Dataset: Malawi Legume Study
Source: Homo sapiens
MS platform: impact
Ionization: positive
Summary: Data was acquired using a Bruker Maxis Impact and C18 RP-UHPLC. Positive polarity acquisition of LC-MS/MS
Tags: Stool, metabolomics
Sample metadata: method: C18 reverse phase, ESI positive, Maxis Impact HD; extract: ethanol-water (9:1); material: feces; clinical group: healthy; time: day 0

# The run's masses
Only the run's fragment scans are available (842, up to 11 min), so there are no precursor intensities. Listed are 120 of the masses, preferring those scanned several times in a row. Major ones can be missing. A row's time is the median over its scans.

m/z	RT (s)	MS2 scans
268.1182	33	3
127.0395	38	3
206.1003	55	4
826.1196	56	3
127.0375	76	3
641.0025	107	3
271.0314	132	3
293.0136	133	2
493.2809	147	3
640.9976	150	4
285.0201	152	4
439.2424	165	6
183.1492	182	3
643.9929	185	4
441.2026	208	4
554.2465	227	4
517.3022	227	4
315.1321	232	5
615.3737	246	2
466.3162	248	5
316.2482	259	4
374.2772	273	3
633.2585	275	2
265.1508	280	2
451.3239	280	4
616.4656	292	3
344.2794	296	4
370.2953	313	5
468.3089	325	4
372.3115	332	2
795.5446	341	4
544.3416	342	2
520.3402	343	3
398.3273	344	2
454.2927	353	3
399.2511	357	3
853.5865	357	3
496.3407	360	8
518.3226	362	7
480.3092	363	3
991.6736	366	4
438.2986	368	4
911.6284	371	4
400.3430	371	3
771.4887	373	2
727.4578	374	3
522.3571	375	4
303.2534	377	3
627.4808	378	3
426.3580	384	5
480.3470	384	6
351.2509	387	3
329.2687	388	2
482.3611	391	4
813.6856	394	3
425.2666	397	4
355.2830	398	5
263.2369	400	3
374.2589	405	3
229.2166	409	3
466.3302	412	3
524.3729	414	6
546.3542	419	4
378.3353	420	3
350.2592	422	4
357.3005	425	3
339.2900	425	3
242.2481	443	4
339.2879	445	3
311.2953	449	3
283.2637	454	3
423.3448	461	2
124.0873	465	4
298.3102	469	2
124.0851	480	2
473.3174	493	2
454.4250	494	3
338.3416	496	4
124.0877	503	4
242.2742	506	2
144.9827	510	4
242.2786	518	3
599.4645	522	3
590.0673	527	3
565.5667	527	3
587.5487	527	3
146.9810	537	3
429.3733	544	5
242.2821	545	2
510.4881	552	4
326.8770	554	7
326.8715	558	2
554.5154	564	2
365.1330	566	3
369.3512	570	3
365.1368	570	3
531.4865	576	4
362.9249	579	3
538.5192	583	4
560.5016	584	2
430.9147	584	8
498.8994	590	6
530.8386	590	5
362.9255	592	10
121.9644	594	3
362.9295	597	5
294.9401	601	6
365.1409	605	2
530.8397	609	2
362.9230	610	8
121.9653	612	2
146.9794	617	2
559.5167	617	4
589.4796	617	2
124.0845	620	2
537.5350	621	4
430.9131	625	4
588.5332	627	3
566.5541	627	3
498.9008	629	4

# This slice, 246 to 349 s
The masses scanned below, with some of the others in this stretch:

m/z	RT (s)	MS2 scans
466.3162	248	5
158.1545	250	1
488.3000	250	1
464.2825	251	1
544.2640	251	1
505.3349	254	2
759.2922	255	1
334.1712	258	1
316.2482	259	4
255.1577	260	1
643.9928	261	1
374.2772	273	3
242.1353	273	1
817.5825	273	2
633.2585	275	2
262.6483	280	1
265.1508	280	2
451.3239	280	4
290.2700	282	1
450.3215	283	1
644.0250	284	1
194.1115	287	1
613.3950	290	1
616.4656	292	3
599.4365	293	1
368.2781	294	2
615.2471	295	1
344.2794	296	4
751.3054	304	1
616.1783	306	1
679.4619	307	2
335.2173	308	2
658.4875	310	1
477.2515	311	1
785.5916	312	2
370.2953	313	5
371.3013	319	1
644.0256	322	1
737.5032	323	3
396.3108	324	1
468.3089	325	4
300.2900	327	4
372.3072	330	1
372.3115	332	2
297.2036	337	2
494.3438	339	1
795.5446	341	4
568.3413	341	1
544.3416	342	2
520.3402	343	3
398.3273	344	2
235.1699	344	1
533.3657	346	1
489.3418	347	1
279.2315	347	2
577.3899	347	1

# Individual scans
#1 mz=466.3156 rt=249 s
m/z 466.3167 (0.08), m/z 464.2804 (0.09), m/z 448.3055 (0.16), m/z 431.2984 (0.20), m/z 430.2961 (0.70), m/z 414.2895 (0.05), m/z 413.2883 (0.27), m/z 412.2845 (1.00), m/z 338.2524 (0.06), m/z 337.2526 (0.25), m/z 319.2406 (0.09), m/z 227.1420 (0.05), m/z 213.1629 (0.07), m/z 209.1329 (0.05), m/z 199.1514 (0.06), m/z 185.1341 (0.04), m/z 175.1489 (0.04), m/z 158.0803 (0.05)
Putatively glycocholic acid (C26H43NO6, [M+H]+): CC(CCC(O)=NCC(=O)O)C1CCC2C3C(O)CC4CC(O)CCC4(C)C3CC(O)C12C.
Annotated peaks: 158.0803 C7H12NO3+ (piece *C(C)CCC(O)=NCC(=O)O); 175.1489 C13H19+; 185.1341 C14H17+; 209.1329 C16H17+; 213.1629 C16H21+; 227.1420 C16H19O+; 319.2406 C24H31+; 337.2526 C24H33O+; 338.2524 C16H36NO6+; 412.2845 C26H38NO3+; 430.2961 C26H40NO4+; 448.3055 C26H42NO5+; 466.3167 precursor

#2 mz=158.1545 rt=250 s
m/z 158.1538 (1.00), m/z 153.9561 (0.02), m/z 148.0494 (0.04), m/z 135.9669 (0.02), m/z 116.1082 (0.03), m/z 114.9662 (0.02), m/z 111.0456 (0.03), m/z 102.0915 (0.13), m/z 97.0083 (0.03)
C9H20NO+; most likely C9H19NO as [M+H]+. No structure assigned.

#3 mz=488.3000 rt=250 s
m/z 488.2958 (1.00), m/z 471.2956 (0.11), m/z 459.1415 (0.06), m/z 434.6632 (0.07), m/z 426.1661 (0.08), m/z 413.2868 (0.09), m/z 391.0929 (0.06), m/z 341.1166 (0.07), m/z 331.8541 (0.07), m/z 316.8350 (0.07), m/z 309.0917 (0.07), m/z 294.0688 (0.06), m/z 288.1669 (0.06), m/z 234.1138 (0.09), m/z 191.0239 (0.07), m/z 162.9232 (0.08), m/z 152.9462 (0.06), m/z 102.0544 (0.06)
Elutes with scan 1, and the two masses fit one molecule, C26H43NO6, as [M+H]+ there and [M+Na]+ here. The ion is then C26H43NNaO6+.

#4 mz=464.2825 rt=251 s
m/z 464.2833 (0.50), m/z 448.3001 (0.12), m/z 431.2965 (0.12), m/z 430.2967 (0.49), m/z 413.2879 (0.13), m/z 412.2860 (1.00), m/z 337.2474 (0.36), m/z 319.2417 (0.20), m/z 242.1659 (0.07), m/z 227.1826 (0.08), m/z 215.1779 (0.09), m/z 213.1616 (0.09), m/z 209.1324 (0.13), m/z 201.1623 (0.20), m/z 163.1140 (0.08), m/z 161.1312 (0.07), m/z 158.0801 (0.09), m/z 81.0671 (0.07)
Best ion formula, uncertain: C26H42NO4S+. This scan alone may not settle the call.
Annotated peaks: 209.1324 C16H17+; 227.1826 C14H27S+; 319.2417 C24H31+; 430.2967 C26H40NO4+; 464.2833 precursor

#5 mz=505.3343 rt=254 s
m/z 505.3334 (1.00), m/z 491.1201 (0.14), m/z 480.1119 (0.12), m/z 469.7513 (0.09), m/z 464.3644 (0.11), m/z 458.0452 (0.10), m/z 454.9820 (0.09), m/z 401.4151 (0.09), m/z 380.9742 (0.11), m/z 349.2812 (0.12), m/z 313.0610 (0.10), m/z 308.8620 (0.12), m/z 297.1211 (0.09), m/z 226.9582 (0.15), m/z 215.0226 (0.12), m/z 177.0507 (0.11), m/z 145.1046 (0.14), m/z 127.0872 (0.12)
Ion formula C24H50NaO9+; adduct and structure open. This ion alone may not settle the call.

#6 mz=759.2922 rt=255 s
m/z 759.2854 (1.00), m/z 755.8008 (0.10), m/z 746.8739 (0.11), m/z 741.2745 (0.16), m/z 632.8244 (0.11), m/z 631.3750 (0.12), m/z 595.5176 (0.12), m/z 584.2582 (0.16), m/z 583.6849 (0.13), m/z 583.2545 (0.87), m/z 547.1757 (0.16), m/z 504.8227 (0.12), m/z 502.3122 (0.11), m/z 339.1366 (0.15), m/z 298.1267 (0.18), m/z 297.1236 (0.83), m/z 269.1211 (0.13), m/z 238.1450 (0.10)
C39H43N4O12+; most likely C39H42N4O12 as [M+H]+. No structure assigned. This scan alone may not settle the call.
Annotated peaks: 238.1450 C13H20NO3+; 297.1236 C17H17N2O3+; 502.3122 C36H40NO+; 741.2745 C39H41N4O11+; 759.2854 precursor

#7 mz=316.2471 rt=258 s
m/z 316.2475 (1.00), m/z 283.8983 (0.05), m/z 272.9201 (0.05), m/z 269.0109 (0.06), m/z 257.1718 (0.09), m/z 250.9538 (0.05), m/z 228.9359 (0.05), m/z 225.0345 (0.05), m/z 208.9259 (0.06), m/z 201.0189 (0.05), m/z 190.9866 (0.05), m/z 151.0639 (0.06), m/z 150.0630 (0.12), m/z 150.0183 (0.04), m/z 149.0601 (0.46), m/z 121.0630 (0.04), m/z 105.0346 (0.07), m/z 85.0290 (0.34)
Ion formula C17H34NO4+; adduct and structure open. This scan alone may not settle the call.
Annotated peaks: 85.0290 C4H5O2+; 105.0346 C7H5O+; 149.0601 C9H9O2+; 316.2475 precursor

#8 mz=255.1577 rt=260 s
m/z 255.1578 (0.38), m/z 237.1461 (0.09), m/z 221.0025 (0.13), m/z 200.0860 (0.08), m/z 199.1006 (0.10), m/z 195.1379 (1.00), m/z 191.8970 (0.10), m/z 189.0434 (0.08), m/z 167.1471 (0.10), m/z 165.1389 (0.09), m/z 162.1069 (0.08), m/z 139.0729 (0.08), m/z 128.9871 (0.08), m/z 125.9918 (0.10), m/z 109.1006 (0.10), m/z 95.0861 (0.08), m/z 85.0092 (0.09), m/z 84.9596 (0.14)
Best ion formula, uncertain: C12H24NaO4+.
Annotated peaks: 95.0861 C7H11+; 109.1006 C8H13+; 139.0729 C6H12NaO2+; 195.1379 C12H19O2+; 237.1461 C12H22NaO3+; 255.1578 precursor

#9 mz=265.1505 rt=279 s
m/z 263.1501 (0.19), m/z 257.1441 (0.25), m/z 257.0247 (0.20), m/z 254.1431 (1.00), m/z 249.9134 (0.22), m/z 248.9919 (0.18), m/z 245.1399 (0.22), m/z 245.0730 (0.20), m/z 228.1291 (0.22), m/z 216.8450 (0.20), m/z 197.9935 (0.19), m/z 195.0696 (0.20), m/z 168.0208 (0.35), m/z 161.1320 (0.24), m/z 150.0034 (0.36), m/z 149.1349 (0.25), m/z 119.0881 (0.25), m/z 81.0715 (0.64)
Not annotated.

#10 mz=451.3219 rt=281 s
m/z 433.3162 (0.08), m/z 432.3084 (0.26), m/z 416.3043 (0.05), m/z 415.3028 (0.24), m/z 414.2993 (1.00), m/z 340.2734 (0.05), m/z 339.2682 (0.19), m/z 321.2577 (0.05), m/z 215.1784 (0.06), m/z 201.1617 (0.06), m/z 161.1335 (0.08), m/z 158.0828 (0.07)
[M+H]+ of C26H43NO5: Glycoursodeoxycholic acid, CC(CCC(=O)NCC(=O)O)C1CCC2C3C(O)CC4CC(O)CCC4(C)C3CCC12C, or an isomer much like it. The selected precursor is its M+1 isotope peak.

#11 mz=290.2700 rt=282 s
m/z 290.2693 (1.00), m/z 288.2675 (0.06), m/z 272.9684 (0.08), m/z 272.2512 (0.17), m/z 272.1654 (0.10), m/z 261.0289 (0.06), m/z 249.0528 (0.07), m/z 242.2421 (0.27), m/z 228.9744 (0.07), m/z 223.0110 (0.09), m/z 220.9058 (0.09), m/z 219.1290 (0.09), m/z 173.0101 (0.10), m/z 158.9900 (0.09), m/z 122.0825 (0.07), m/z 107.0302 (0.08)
Best ion formula, uncertain: C16H36NO3+. This scan alone may not settle the call.

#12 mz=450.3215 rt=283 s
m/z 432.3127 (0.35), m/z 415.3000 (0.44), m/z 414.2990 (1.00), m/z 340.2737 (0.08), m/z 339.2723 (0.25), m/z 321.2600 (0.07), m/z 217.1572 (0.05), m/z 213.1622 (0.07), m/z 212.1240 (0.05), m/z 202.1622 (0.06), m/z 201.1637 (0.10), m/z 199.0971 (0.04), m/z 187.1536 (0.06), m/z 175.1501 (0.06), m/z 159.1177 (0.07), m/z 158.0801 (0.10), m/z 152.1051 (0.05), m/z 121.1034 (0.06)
C26H44NO5+; most likely C26H43NO5 as [M+H]+. No structure assigned. This scan alone may not settle the call.
Annotated peaks: 159.1177 C12H15+; 199.0971 C10H15O4+; 201.1637 C15H21+; 321.2600 C24H33+; 414.2990 C26H40NO3+; 432.3127 C26H42NO4+
Candidates for C26H43NO5 [M+H]+, with the chance of each: glycodeoxycholic acid, CC(CCC(=O)NCC(=O)O)C1CCC2C3CCC4CC(O)CCC4(C)C3CC(O)C12C (0.32); none of these (0.68)

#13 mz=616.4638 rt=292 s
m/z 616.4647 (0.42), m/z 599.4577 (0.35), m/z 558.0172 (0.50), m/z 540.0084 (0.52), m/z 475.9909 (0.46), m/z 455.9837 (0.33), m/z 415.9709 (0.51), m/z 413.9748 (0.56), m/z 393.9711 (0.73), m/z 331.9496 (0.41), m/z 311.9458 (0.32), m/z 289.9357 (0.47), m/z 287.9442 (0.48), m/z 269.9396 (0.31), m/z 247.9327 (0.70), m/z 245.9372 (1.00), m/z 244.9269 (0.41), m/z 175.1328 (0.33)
Ion formula C30H66NO11+; adduct and structure open. This scan alone may not settle the call. Some main peaks are unassigned, so the spectrum may be mixed.

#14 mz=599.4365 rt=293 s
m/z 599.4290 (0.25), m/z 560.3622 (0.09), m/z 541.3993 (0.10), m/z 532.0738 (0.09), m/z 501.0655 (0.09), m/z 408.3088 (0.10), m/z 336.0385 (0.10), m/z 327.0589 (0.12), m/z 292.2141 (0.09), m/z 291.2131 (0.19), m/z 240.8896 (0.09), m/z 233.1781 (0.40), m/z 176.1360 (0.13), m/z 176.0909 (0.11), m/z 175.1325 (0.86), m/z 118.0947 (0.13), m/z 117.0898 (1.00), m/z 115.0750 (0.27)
Ion formula C30H63O11+; adduct and structure open.

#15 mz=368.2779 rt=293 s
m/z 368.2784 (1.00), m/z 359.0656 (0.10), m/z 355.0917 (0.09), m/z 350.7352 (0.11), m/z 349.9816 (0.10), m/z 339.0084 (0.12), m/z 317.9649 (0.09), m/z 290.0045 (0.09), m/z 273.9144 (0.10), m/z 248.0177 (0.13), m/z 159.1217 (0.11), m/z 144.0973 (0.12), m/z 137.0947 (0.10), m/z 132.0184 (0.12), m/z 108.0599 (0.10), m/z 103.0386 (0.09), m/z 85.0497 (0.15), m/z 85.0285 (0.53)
Ion formula C21H38NO4+; adduct and structure open. This scan alone may not settle the call.

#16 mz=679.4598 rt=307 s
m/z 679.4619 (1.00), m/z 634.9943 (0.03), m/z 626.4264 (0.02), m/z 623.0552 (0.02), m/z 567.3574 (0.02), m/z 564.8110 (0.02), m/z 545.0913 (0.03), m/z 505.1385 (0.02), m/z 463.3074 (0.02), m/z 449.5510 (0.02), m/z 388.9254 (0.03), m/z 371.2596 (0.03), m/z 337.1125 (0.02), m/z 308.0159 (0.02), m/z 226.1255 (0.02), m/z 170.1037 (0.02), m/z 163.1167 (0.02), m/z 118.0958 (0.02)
Best ion formula, uncertain: C33H68NaO12+. This ion alone may not settle the call.

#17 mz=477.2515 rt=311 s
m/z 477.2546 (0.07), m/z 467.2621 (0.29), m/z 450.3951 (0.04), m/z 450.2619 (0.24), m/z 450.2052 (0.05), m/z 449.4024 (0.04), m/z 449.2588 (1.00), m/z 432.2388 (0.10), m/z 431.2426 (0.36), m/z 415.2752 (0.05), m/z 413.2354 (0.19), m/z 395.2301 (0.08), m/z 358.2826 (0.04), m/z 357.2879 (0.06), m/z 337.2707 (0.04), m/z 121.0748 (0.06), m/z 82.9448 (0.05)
Mass differences fit CO to 449.2588, CH2O2 + H2O to 413.2354.

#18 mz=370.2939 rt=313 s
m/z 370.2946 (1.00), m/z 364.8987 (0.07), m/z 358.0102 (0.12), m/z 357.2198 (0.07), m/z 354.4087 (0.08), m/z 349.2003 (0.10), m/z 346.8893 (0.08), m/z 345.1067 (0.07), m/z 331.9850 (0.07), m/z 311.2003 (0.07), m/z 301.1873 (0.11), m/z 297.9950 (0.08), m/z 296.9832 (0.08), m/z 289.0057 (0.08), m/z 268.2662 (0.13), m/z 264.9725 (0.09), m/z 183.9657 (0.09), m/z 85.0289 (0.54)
Ion formula C21H40NO4+; adduct and structure open. This scan alone may not settle the call.

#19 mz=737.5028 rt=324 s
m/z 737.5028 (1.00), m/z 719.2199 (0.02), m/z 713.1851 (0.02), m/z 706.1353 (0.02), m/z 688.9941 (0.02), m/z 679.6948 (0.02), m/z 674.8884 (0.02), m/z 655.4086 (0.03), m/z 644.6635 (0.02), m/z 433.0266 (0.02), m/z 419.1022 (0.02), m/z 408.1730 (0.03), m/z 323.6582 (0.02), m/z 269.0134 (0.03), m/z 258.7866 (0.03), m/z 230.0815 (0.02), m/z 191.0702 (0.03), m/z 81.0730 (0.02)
Best ion formula, uncertain: C36H74NaO13+. This ion alone may not settle the call.

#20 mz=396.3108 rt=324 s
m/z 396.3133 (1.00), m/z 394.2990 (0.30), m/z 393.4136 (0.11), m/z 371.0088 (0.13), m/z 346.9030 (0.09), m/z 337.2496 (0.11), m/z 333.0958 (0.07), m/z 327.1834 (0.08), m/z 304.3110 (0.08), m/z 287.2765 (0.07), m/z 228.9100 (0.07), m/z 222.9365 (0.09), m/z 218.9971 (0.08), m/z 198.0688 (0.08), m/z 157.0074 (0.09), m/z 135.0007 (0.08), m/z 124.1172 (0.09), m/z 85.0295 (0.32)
Best ion formula, uncertain: C23H42NO4+.

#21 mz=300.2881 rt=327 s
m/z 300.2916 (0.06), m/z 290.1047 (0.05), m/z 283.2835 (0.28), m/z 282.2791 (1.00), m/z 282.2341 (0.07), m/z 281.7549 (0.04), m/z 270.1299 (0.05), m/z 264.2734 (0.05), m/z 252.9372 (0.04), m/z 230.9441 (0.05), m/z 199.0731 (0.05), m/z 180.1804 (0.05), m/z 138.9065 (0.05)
C18H38NO2+; most likely C18H37NO2 as [M+H]+. No structure assigned.
Annotated peaks: 282.2791 C18H36NO+; 300.2916 precursor

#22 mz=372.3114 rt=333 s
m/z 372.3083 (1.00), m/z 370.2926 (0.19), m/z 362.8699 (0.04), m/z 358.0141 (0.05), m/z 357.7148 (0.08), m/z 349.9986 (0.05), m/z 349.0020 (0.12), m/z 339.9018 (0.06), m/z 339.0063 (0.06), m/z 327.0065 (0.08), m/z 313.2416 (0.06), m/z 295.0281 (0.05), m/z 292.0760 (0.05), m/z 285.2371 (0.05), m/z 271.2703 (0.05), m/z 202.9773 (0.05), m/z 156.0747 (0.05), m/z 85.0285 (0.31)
Best ion formula, uncertain: C21H42NO4+.

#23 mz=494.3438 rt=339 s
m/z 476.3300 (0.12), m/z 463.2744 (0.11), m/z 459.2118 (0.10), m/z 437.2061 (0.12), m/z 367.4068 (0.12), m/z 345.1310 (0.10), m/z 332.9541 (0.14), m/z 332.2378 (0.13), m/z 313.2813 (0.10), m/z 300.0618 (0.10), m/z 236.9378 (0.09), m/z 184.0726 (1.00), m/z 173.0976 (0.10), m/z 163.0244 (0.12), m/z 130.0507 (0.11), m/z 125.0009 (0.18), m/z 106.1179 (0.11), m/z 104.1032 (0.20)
Formula candidates: C28H49NO4P+ 0.32. Low-mass fragments fit 130.0507 C5H8NO3+.

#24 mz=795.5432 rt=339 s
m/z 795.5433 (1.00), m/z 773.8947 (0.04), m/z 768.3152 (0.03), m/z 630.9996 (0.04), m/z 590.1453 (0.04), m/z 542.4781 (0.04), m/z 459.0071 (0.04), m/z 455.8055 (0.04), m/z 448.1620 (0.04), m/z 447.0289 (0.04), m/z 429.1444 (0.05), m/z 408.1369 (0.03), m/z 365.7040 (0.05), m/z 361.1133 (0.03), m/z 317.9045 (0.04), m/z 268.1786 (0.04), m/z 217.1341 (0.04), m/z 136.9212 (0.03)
Best ion formula, uncertain: C39H80NaO14+. This ion alone may not settle the call.

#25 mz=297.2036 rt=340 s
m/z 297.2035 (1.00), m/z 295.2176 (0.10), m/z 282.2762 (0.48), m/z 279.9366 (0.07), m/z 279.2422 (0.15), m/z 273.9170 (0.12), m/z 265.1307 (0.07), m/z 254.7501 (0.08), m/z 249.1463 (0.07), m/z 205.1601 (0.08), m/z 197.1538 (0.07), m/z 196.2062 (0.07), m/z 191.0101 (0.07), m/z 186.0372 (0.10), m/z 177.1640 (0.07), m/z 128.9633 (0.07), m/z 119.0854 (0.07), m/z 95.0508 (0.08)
Best ion formula, uncertain: C15H30NaO4+. This ion alone may not settle the call.

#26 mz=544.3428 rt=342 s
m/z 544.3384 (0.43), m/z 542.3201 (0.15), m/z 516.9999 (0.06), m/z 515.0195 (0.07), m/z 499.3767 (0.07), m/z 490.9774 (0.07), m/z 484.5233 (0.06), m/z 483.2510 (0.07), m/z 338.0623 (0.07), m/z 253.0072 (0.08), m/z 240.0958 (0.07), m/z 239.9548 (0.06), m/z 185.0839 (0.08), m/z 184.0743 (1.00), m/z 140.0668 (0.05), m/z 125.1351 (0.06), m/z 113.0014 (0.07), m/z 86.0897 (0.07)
Best ion formula, uncertain: C28H51NO7P+.
Annotated peaks: 184.0743 C5H15NO4P+; 544.3384 precursor

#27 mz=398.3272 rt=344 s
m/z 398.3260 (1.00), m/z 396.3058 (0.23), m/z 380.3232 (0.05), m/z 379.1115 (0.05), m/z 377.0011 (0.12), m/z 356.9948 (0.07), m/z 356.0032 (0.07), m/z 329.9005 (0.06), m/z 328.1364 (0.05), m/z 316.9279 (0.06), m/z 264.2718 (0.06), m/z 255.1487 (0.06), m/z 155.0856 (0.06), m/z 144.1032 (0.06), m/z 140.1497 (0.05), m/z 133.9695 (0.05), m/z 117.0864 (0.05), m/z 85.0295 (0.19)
Best ion formula, uncertain: C23H44NO4+. This scan alone may not settle the call.

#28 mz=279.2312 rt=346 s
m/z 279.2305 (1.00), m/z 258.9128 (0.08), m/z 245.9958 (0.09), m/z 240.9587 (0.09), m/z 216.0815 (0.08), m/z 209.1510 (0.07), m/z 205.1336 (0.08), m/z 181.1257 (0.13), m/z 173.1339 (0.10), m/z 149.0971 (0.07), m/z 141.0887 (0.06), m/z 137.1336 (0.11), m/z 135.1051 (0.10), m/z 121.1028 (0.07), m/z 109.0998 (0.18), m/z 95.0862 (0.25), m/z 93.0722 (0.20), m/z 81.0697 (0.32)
Ion formula C18H31O2+; adduct and structure open.

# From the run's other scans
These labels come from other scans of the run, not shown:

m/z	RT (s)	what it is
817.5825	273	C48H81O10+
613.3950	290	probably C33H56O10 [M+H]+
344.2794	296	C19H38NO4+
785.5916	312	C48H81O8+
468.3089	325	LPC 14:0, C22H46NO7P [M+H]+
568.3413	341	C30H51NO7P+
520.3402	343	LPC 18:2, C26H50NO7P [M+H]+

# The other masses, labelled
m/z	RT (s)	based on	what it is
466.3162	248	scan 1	putatively glycocholic acid, C26H43NO6 [M+H]+
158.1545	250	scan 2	probably C9H19NO [M+H]+
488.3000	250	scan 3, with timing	probably [M+Na]+ of the molecule that gives 466.3162 (putatively glycocholic acid)
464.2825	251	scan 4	tentatively C26H42NO4S+
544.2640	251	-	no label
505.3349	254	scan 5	probably C24H50NaO9+
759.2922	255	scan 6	probably C39H42N4O12 [M+H]+
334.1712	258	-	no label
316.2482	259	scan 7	probably C17H34NO4+
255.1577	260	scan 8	tentatively C12H24NaO4+
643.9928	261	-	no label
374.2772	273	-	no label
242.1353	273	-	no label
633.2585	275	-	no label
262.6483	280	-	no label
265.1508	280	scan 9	no label
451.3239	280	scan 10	perhaps an isotope peak of C26H44NO5+
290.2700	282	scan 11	tentatively C16H36NO3+
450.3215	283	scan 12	probably C26H43NO5 [M+H]+
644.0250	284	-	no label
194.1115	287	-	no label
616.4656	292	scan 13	probably C30H66NO11+ (the spectrum may be mixed)
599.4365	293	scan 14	probably C30H63O11+
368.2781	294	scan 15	probably C21H38NO4+
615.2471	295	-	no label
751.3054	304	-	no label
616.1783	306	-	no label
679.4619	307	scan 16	tentatively C33H68NaO12+
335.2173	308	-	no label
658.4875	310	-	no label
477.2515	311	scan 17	no label
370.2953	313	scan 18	probably C21H40NO4+
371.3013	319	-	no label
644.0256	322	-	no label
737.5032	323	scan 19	tentatively C36H74NaO13+
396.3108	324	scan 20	tentatively C23H42NO4+
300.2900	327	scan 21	probably C18H37NO2 [M+H]+
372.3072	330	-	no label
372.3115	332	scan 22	tentatively C21H42NO4+
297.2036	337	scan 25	tentatively C15H30NaO4+
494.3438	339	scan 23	no label
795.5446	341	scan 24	tentatively C39H80NaO14+
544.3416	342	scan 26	tentatively C28H51NO7P+
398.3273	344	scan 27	tentatively C23H44NO4+
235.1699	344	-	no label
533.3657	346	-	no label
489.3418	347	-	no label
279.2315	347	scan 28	probably C18H31O2+
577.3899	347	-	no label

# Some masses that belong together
- At 248 s, 2 masses probably come from one molecule, putatively glycocholic acid (C26H43NO6): 466.3162 [M+H]+ and 488.3000 [M+Na]+.